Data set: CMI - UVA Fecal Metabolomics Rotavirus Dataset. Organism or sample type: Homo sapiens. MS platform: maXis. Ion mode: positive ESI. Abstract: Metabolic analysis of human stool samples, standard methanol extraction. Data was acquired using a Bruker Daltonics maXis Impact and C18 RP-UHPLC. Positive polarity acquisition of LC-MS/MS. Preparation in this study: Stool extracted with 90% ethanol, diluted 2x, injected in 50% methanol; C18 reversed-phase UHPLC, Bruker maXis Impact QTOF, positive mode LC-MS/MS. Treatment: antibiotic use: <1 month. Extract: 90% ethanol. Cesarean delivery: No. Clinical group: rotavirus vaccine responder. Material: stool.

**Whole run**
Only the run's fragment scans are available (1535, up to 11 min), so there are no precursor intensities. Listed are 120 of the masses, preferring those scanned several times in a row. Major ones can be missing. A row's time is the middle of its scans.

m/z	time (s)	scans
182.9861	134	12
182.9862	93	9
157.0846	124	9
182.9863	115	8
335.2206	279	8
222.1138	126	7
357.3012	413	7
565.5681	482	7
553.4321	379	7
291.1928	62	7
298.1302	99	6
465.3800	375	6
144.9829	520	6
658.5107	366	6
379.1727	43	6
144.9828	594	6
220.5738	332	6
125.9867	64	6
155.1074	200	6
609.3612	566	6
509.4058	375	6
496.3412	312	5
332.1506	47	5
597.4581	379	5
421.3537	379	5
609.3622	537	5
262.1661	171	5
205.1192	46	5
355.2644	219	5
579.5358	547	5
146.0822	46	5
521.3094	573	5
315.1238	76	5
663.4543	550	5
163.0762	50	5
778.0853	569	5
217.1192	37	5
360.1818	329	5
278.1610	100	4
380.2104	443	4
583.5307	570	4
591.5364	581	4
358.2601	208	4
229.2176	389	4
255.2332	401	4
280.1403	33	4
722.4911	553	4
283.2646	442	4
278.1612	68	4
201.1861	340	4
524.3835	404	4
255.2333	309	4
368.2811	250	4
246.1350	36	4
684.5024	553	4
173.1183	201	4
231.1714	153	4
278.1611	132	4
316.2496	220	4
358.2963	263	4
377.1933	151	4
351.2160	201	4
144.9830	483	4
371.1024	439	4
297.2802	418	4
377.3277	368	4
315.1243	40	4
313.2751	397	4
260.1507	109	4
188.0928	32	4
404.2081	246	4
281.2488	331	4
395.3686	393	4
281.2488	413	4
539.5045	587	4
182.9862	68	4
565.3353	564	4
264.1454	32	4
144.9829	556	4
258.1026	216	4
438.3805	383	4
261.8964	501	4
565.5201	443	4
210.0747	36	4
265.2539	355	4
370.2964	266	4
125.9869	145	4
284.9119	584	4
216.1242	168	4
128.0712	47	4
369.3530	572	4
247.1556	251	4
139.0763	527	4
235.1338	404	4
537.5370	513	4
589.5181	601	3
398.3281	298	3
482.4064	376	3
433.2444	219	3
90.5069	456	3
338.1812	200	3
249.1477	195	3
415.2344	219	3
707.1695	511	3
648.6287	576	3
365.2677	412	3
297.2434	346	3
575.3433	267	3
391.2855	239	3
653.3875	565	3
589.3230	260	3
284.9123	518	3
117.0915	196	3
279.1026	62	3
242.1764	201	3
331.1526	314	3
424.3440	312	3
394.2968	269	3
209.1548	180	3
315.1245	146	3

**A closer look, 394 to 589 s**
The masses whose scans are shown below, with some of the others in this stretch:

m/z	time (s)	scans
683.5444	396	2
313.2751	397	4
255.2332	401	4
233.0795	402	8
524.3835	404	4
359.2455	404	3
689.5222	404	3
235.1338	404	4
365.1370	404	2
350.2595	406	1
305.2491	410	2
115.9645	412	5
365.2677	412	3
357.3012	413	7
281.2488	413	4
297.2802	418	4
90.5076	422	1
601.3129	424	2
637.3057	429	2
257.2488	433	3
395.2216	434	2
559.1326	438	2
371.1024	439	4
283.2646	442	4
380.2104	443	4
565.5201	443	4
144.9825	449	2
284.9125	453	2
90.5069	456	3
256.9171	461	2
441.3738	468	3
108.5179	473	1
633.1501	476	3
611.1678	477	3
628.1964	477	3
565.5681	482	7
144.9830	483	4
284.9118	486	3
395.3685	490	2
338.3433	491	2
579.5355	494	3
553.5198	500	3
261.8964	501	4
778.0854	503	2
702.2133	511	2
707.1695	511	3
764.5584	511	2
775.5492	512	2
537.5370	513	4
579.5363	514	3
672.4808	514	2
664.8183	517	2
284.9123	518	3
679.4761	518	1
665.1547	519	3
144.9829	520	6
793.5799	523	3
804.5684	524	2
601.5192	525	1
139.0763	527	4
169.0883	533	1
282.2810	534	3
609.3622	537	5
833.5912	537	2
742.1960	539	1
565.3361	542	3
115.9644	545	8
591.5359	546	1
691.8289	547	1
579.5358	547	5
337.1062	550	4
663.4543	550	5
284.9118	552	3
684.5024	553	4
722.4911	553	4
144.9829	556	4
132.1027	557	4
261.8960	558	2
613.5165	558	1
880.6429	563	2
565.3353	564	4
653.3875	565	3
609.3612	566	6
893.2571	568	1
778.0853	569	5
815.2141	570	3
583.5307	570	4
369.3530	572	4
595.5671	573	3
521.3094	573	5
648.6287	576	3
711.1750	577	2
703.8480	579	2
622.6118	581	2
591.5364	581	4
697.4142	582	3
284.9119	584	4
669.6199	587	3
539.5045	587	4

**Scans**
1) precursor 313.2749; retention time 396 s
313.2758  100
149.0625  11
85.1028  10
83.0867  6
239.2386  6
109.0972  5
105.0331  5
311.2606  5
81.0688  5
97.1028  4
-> Composition C19H37O3+; not identified further.

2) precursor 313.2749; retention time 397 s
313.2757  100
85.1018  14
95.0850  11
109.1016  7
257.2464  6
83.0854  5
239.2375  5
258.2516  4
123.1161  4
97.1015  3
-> Composition C19H37O3+; not identified further. (p = 1.00).
Fragment ions: 313.2757 C19H37O3+ (precursor) | 239.2375 C16H31O+ | 109.1016 C8H13+ | 97.1015 C7H13+ | 95.0850 C7H11+ | 85.1018 C6H13+ | 83.0854 C6H11+

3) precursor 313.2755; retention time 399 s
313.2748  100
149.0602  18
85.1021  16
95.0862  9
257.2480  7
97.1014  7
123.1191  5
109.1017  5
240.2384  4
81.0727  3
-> Composition C19H37O3+; not identified further. A better scan would help confirm this.

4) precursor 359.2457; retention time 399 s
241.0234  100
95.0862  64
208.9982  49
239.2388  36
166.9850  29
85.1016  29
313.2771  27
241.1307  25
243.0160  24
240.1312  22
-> Small ions: 95.0862 C7H11+, 85.1016 C6H13+.

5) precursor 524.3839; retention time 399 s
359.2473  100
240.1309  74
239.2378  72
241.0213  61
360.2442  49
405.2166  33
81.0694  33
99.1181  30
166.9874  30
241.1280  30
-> No confident match or formula.

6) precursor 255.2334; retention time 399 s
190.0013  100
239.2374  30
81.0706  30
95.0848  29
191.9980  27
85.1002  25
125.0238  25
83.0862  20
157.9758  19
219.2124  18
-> Composition C16H31O2+; not identified further. A better scan would help confirm this. Much of the strong signal is not assigned to this ion.

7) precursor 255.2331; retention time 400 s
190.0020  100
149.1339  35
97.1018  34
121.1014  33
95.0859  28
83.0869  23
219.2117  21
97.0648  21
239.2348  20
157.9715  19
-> Composition C16H31O2+; not identified further. A better scan would help confirm this. Much of the strong signal is not assigned to this ion.

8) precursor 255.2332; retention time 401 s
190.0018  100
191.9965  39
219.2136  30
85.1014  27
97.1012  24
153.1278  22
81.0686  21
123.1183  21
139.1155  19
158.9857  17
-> Composition C16H31O2+; not identified further.

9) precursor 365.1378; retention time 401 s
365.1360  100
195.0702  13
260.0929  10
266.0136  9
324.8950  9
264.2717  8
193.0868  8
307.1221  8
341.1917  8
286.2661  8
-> Ion formula probably C20H22NaO5+. A better scan would help confirm this.

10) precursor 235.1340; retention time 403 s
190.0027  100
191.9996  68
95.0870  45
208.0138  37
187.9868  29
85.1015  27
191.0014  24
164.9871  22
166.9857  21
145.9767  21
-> Ion formula probably C14H19O3+. Much of the strong signal is not assigned to this ion.

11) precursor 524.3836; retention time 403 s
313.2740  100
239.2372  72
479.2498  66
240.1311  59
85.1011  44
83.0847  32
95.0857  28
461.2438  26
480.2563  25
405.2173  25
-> Small ions: 95.0857 C7H11+, 85.1011 C6H13+.

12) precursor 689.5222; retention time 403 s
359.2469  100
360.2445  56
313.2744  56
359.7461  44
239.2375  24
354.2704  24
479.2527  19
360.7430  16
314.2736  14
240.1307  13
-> No annotation.

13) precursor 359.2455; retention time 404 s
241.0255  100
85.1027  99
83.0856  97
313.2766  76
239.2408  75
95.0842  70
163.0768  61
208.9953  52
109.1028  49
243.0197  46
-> Small ions: 83.0856 C6H11+.

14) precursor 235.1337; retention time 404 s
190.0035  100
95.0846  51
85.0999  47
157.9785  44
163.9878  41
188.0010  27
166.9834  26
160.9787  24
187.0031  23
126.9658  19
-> Ion formula probably C14H19O3+. A better scan would help confirm this. Much of the strong signal is not assigned to this ion.

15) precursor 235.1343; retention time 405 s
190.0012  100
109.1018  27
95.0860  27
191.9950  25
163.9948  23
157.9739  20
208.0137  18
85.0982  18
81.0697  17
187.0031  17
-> Ion formula probably C14H19O3+. A better scan would help confirm this. Much of the strong signal is not assigned to this ion.

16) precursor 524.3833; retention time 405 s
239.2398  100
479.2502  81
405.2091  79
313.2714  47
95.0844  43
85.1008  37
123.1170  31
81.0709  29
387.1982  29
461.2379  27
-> Small ions: 123.1170 C9H15+.

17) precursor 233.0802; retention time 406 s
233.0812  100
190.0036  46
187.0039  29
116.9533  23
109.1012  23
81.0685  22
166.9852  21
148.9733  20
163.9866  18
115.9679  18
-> Small ions: 109.1012 C8H13+.

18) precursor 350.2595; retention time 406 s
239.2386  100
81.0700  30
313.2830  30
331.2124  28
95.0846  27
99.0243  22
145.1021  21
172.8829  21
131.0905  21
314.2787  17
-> Small ions: 145.1021 C11H13+, 81.0700 C6H9+.

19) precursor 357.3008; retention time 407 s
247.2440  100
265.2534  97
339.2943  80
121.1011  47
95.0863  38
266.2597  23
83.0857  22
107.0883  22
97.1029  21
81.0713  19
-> Composition C21H41O4+; not identified further. A better scan would help confirm this.

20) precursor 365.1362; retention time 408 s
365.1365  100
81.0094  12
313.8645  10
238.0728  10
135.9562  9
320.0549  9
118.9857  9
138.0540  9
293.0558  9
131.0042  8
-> Ion formula probably C20H22NaO5+. A better scan would help confirm this.

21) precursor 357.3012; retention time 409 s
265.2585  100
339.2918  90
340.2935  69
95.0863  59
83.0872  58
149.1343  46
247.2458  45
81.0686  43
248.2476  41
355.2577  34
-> Composition C21H41O4+; not identified further. Much of the strong signal is not assigned to this ion.

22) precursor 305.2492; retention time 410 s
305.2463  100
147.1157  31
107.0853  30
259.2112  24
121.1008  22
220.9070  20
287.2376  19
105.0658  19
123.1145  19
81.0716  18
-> Losses from the precursor: H2O to 287.2376. Small ions: 105.0658 C3H9N2O2+.

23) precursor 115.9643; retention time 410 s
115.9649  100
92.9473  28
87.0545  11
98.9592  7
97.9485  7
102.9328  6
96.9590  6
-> Reads as inorganic or metal-containing ion. (p = 0.65)

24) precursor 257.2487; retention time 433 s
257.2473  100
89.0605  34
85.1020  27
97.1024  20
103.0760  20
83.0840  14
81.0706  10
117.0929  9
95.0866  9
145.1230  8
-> Composition C16H33O2+; not identified further. Possibly formed in the source. (p = 1.00).
Fragment ions: 257.2473 C16H33O2+ (precursor) | 145.1230 C8H17O2+ | 103.0760 C5H11O2+ | 97.1024 C7H13+ | 95.0866 C7H11+ | 85.1020 C6H13+ | 81.0706 C6H9+

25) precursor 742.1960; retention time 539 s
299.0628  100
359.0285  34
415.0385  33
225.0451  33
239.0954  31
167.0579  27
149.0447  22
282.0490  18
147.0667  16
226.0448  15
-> Reads as siloxane background ion. (p = 0.95)

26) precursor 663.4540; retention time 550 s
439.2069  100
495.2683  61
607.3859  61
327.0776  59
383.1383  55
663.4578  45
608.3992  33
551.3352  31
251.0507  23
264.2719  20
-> Composition C42H64O4P+; not identified further. A better scan would help confirm this.

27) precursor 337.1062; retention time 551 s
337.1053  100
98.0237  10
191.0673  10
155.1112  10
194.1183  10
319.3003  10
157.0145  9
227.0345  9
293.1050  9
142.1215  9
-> Ion formula probably C18H18NaO5+. A better scan would help confirm this.

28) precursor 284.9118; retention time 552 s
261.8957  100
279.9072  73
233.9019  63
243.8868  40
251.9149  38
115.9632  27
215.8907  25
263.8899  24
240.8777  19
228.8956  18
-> Reads as inorganic or metal-containing ion. (p = 0.65)

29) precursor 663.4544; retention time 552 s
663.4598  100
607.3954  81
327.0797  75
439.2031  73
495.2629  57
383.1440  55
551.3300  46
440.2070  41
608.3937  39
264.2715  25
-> Composition C42H64O4P+; not identified further. A better scan would help confirm this.

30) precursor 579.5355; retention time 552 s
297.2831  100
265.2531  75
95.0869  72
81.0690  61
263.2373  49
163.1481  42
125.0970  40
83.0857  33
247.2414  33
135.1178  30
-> Ion formula probably C37H71O4+. A better scan would help confirm this.

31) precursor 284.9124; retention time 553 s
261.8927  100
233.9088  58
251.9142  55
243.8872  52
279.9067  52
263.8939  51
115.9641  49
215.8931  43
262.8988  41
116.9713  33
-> Reads as inorganic or metal-containing ion. (p = 0.65)

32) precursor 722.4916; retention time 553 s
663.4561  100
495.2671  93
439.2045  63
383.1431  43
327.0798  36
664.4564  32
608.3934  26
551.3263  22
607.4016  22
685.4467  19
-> Ion formula probably C44H69NO5P+. (p = 0.58).
Fragment ions: 663.4561 C42H64O4P+ | 495.2671 C30H40O4P+ | 439.2045 C26H32O4P+ | 327.0798 C18H16O4P+

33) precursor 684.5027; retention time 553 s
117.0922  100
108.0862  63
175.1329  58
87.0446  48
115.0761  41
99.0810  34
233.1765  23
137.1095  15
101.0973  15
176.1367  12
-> Small ions: 115.0761 C6H11O2+, 99.0810 C6H11O+, 87.0446 C4H7O2+.

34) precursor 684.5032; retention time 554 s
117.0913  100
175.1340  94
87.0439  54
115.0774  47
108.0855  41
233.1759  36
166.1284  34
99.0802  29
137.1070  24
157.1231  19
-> Small ions: 157.1231 C9H17O2+, 117.0913 C6H13O2+, 87.0439 C4H7O2+.

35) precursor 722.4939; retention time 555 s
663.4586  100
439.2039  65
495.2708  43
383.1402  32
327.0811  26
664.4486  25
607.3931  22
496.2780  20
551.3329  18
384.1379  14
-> Not annotated.

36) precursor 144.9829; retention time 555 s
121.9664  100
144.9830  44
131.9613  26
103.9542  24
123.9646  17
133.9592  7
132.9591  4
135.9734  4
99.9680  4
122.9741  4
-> Reads as inorganic or metal-containing ion. (p = 0.80)

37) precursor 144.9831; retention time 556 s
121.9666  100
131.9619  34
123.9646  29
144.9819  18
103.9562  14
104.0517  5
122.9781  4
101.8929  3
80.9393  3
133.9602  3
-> Reads as inorganic or metal-containing ion. (p = 0.80)

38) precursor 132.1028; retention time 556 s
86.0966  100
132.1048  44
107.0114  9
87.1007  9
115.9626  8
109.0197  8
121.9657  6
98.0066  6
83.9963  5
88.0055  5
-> [M+H]+ of C6H13NO2; a weak lead is Leucine, CC(C)CC(N)C(=O)O or something close to it. (p = 0.51). Likely class: Carboxylic acids and derivatives.
Fragment ions: 86.0966 C5H12N+

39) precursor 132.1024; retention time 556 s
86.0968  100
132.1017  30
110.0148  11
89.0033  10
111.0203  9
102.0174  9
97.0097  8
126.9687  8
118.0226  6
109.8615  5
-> Ion C6H14NO2+, likely [M+H]+ of C6H13NO2; structure open. (p = 0.93). Likely class: Carboxylic acids and derivatives. A better scan would help confirm this.
Chance of each structure for C6H13NO2 [M+H]+: Leucine, CC(C)CC(N)C(=O)O: 0.20 | Isoleucine, CCC(C)C(N)C(=O)O: 0.07 | other: 0.73
Fragment ions: 132.1017 C6H14NO2+ (precursor) | 86.0968 C5H12N+

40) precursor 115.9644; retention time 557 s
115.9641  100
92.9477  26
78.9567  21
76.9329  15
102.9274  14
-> Reads as inorganic or metal-containing ion. (p = 0.65)

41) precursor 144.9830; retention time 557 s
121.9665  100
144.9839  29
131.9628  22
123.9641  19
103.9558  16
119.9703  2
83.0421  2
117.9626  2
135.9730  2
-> Reads as inorganic or metal-containing ion. (p = 0.80)

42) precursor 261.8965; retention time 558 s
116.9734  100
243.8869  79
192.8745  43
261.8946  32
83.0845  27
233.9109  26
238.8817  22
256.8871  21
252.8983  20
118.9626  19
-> Reads as inorganic or metal-containing ion. (p = 0.65)

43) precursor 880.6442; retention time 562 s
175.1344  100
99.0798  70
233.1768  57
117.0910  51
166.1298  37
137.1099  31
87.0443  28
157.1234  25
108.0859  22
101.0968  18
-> Small ions: 157.1234 C9H17O2+, 101.0968 C6H13O+, 87.0443 C4H7O2+.

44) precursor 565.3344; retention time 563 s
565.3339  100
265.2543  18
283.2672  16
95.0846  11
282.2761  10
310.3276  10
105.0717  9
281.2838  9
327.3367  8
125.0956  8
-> Ion formula probably C38H45O4+.

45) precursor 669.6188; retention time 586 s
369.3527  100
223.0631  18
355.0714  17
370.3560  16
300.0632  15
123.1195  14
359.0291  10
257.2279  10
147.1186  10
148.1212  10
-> Ion formula probably C45H81O3+. A better scan would help confirm this. (p = 0.80).
Chance of each structure for C45H80O3 [M+H]+: CCCCCCC(O)CCCCCCCCCCC(=O)OC1CCC2(C)C(=CCC3C2CCC2(C)C(C(C)CCCC(C)C)CCC32)C1: 0.28 | CCCCCCCCCCCCCCCCCOC(=O)OC1CCC2(C)C(=CCC3C2CCC2(C)C(C(C)CCCC(C)C)CCC32)C1: 0.06 | CC(C)CCCC(C)C1CCC2C3CC=C4CC(OC(=O)CCCCCCCCCCCCCCCCCO)CCC4(C)C3CCC12C: 0.04 | other: 0.62
Fragment ions: 369.3527 C27H45+ | 257.2279 C19H29+

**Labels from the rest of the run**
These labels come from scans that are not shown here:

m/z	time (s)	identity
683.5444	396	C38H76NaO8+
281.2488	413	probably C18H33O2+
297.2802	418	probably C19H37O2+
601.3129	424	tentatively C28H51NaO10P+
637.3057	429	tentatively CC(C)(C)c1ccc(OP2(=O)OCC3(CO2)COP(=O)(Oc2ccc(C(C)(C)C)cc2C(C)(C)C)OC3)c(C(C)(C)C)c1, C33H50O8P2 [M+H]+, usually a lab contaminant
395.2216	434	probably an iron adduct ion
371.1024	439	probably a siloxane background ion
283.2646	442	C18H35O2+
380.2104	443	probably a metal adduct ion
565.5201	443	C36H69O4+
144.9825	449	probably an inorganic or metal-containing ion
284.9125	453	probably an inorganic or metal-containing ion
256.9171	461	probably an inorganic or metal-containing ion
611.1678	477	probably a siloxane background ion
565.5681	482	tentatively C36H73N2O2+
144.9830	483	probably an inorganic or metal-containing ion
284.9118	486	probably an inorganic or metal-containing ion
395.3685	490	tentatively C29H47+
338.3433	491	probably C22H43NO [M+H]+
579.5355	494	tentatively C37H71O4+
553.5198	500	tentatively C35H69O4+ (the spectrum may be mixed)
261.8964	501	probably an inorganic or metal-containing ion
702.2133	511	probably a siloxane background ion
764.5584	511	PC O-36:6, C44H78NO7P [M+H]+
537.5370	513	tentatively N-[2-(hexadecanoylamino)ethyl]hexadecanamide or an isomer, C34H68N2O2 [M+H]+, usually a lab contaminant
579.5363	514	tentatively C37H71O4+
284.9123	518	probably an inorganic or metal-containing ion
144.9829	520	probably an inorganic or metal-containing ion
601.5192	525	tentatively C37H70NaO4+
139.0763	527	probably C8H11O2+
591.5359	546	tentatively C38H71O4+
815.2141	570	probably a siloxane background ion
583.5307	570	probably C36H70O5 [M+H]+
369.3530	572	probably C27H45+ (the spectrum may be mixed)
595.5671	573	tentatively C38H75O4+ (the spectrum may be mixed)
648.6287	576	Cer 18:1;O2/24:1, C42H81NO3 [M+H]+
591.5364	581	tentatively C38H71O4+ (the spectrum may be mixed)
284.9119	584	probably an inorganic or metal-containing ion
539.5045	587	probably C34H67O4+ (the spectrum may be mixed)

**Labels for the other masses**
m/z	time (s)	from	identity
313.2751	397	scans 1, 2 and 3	probably C19H37O3+
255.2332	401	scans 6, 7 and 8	probably C16H31O2+ (the spectrum may be mixed)
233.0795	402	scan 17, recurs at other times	unassigned (perhaps background, or a peak's tail)
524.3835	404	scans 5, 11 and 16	unassigned
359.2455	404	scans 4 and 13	unassigned
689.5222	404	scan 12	unassigned
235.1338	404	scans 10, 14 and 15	tentatively C14H19O3+ (the spectrum may be mixed)
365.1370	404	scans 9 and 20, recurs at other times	tentatively C20H22NaO5+ (perhaps background, or a peak's tail)
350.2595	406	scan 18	unassigned
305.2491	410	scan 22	unassigned
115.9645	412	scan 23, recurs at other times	probably an inorganic or metal-containing ion (perhaps background, or a peak's tail)
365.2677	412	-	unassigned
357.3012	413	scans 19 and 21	probably C21H41O4+
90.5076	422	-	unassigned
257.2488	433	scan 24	C16H33O2+
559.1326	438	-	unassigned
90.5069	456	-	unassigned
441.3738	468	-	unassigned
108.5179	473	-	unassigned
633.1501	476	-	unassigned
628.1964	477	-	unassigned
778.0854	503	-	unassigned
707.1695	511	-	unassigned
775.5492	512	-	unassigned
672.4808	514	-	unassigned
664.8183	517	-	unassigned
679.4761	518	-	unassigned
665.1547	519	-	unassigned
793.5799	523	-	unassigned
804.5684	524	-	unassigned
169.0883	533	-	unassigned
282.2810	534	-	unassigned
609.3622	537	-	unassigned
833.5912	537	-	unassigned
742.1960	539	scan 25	probably a siloxane background ion
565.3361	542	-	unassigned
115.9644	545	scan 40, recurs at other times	probably an inorganic or metal-containing ion (perhaps background, or a peak's tail)
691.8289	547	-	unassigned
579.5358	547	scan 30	tentatively C37H71O4+
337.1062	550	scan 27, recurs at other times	tentatively C18H18NaO5+ (perhaps background, or a peak's tail)
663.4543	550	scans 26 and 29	probably C42H64O4P+
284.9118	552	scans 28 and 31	probably an inorganic or metal-containing ion
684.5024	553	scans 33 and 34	unassigned
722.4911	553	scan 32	tentatively C44H69NO5P+
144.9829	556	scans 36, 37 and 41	probably an inorganic or metal-containing ion
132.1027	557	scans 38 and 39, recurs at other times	tentatively Leucine or an isomer, C6H13NO2 [M+H]+ (perhaps background, or a peak's tail)
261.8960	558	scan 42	probably an inorganic or metal-containing ion
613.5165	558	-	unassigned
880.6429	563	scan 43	unassigned
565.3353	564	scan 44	tentatively C38H45O4+, in a PEG-type series, so probably a contaminant
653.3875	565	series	likely an ethoxylated polymer, one of a series with steps of C2H4O
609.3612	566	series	likely an ethoxylated polymer, one of a series with steps of C2H4O
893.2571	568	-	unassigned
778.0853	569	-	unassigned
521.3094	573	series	likely an ethoxylated polymer, one of a series with steps of C2H4O
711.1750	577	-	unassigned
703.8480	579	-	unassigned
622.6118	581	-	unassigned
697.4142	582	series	likely an ethoxylated polymer, one of a series with steps of C2H4O
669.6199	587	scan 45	tentatively C45H81O3+